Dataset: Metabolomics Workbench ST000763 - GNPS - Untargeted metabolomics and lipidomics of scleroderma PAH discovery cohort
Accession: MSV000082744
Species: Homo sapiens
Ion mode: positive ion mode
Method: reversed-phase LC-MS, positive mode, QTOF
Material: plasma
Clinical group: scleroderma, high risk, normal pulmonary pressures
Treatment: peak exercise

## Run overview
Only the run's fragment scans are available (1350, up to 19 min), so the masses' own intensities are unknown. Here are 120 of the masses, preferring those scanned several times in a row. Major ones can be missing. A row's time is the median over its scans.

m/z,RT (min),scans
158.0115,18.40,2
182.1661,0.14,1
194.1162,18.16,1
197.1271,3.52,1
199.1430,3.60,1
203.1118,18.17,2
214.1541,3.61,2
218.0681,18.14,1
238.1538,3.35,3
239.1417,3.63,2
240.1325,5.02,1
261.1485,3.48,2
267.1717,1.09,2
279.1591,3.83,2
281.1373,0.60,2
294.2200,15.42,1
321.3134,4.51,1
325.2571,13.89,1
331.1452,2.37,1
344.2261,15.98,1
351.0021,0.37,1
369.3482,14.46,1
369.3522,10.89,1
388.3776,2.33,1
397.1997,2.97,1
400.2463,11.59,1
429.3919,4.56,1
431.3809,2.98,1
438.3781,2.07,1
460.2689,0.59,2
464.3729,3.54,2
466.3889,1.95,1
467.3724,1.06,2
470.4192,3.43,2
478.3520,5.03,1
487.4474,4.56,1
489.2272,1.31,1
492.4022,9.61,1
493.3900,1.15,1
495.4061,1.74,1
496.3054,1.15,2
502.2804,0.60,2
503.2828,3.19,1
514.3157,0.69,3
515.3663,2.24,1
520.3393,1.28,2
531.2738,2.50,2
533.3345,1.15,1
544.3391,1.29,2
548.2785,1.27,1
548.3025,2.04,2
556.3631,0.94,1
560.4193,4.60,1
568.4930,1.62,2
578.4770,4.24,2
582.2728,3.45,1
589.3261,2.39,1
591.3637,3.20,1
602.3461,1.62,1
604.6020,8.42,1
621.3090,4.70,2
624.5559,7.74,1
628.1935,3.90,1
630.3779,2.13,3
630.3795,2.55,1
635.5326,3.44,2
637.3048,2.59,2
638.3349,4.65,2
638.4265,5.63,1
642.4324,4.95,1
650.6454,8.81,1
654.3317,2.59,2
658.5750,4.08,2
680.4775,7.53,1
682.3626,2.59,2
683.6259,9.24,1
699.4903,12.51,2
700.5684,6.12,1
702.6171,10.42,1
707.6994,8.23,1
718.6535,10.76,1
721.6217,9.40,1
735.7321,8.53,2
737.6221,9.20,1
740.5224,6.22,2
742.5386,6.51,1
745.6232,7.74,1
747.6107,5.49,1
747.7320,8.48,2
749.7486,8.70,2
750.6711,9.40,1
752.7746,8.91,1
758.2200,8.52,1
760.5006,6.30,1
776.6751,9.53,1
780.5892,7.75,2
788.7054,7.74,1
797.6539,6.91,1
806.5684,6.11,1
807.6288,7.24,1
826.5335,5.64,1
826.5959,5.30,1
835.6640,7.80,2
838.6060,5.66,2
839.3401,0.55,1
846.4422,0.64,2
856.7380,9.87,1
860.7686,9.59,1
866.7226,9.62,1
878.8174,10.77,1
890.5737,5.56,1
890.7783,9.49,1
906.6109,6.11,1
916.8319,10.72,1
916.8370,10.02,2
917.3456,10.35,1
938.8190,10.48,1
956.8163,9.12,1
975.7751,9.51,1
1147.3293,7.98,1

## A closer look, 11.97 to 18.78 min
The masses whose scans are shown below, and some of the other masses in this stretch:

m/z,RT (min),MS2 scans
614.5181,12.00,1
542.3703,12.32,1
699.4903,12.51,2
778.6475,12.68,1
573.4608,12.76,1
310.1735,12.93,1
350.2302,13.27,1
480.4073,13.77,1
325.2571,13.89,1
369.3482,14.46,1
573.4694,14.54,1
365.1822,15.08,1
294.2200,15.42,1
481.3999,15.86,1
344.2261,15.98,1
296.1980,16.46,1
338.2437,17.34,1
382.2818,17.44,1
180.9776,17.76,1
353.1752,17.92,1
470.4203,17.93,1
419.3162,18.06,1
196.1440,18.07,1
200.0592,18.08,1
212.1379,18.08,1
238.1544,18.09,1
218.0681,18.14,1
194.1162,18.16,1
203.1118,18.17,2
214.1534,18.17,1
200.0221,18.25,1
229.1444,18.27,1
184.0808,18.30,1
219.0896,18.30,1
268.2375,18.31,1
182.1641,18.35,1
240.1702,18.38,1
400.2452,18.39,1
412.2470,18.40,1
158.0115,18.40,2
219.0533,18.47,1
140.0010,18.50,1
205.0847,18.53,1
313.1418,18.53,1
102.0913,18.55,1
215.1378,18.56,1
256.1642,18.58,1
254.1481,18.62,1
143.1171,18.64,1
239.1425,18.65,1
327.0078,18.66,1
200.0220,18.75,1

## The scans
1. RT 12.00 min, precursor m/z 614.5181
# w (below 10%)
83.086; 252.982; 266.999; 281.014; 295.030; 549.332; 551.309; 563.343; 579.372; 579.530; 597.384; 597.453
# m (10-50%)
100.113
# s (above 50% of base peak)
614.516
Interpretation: By mass alone: 100.113 C6H14N+, 83.086 C6H11+. No confident formula. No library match.

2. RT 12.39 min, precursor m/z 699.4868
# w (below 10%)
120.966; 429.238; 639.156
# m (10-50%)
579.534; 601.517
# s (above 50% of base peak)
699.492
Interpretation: Candidate ion formulas, none certain: C39H73O6P2+, score 0.21. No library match.

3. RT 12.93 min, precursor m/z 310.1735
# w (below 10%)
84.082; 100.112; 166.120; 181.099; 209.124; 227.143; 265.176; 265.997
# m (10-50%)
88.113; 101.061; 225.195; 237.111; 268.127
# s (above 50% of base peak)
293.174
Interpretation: Neutral losses: C3H6 to 268.127. By mass alone: 101.061 C5H9O2+, 100.112 C6H14N+, 88.113 C5H14N+. No confident formula. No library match.

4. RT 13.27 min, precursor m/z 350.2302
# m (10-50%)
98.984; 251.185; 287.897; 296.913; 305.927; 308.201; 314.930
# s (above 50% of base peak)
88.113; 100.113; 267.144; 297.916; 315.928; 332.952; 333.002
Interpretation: By mass alone: 100.113 C6H14N+, 88.113 C5H14N+. No confident formula. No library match.

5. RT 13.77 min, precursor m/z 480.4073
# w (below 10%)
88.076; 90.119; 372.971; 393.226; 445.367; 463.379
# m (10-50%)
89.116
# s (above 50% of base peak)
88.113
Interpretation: By mass alone: 88.113 C5H14N+, 88.076 C4H10NO+. No confident formula. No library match.

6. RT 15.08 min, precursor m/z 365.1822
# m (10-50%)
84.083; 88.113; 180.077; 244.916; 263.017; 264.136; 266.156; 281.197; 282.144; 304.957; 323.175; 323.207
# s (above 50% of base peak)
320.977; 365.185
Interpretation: No confident formula. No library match.

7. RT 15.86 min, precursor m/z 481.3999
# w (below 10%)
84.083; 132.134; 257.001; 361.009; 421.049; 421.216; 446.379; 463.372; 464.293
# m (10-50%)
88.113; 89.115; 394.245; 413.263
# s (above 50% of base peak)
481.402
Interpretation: No confident formula. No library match.

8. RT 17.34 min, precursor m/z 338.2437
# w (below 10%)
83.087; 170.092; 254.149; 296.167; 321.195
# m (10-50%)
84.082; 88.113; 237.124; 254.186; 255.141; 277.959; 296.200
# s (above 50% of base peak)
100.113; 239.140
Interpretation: By mass alone: 170.092 C7H12N3O2+, 100.113 C6H14N+. No confident formula. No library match.

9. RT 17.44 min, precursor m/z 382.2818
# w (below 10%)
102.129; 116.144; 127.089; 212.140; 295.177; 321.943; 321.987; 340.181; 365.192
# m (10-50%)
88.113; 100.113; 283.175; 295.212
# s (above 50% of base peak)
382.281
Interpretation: By mass alone: 116.144 C7H18N+, 102.129 C6H16N+, 88.113 C5H14N+. No confident formula. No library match.

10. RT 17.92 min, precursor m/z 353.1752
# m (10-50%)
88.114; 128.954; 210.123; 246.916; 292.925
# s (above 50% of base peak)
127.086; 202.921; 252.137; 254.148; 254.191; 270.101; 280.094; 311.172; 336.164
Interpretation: No confident formula. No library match.

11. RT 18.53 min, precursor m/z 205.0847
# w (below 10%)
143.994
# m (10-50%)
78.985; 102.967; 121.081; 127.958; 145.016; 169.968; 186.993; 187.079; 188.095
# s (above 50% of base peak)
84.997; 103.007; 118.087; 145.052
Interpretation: Probably not a sample metabolite as such: calcium adduct ion, CaC6H17N2O3+. A better scan would help confirm this.

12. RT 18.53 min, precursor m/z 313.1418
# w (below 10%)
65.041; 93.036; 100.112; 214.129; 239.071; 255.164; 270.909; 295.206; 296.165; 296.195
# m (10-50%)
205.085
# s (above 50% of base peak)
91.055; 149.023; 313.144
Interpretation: Likely Benzyl butyl phthalate, CCCCOC(=O)c1ccccc1C(=O)OCc1ccccc1 or a close isomer (C19H20O4, [M+H]+). Likely class: Benzene and substituted derivatives.
Possible structures for C19H20O4 [M+H]+ (probability): Benzyl butyl phthalate, CCCCOC(=O)c1ccccc1C(=O)OCc1ccccc1 (44%); not listed (56%)
Peak formulas, by exact mass: m/z 91.055 C7H7+; m/z 149.023 C8H5O3+ (loss of C11H16O); m/z 205.085 C12H13O3+ (loss of C7H8O); m/z 239.071 C15H11O3+ (loss of C4H10O); m/z 313.144 C19H21O4+ precursor

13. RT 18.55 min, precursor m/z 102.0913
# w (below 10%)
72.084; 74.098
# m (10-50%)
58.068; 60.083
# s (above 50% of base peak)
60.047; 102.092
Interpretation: Best ion formula, uncertain: C5H12NO+.

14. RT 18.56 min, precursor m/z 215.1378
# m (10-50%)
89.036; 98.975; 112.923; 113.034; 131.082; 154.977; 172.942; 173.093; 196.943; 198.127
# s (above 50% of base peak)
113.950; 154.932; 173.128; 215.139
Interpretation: Neutral losses: C2H2O to 173.128. By mass alone: 113.034 C4H5N2O2+. No confident formula. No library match.

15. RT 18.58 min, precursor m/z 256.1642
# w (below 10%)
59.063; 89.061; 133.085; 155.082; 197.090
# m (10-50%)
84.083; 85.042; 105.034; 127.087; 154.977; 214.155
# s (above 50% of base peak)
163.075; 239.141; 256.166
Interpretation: Best ion formula, uncertain: C12H22N3O3+.

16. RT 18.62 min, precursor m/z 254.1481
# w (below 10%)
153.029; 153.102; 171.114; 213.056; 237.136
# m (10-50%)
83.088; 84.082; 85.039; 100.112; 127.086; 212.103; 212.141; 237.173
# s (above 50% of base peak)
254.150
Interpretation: By mass alone: 153.029 C6H5N2O3+, 100.112 C6H14N+, 85.039 C3H5N2O+. No confident formula. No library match.

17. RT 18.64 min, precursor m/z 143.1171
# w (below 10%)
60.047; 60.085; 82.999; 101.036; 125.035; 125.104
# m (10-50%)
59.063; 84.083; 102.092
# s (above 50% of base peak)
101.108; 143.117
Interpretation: Likely formula C7H14N2O ([M+H]+, ion C7H15N2O+).
Peak formulas, by exact mass: m/z 101.108 C5H13N2+ (loss of C2H2O); m/z 102.092 C5H12NO+ (loss of C2H3N); m/z 143.117 C7H15N2O+ precursor

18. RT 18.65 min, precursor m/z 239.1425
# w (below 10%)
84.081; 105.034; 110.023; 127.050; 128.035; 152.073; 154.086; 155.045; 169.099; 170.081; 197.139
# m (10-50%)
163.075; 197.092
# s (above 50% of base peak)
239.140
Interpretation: No confident formula. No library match.

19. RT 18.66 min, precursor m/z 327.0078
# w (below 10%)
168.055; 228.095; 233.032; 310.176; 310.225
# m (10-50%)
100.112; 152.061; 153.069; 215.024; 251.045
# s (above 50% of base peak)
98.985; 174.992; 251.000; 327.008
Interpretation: Likely formula C9H18Cl3O4P ([M+H]+, ion C9H19Cl3O4P+).

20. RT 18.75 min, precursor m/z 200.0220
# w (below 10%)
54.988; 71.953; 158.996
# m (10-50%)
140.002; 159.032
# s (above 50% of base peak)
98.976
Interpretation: Probably not a sample metabolite as such: calcium adduct ion, CaC6H10NO4+.

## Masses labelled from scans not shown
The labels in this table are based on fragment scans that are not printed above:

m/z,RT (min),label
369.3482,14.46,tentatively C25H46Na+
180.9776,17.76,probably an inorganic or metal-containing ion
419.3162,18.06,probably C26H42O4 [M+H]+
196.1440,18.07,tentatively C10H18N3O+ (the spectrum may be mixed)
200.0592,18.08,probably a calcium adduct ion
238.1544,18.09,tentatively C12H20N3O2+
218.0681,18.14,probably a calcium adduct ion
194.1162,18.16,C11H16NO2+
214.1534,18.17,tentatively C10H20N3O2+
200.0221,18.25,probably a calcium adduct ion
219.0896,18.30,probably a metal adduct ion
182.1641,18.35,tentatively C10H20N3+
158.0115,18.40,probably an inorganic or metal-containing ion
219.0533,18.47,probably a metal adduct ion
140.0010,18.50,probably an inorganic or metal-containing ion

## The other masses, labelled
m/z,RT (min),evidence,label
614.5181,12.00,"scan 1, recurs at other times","unassigned (perhaps background, or a peak's tail)"
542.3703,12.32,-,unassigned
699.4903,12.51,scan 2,unassigned
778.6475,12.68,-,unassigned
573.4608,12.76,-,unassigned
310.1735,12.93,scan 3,unassigned
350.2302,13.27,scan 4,unassigned
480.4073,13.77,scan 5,unassigned
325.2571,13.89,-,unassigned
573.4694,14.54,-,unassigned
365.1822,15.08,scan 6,unassigned
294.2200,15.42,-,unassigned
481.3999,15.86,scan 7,unassigned
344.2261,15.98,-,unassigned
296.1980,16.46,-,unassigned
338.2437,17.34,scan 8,unassigned
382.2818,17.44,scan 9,unassigned
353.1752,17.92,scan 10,unassigned
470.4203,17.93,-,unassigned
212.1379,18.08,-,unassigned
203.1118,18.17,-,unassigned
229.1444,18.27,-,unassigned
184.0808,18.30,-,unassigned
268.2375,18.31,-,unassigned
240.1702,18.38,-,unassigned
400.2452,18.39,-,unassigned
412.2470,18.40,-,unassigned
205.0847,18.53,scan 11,probably a calcium adduct ion
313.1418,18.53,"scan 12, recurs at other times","likely Benzyl butyl phthalate or an isomer, C19H20O4 [M+H]+, usually a lab contaminant (perhaps background, or a peak's tail)"
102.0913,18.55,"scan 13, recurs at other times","tentatively C5H12NO+ (perhaps background, or a peak's tail)"
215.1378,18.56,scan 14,unassigned
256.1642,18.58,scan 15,tentatively C12H22N3O3+
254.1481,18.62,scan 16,unassigned
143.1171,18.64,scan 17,probably C7H14N2O [M+H]+
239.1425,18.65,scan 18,unassigned
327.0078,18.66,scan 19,probably C9H18Cl3O4P [M+H]+
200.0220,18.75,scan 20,probably a calcium adduct ion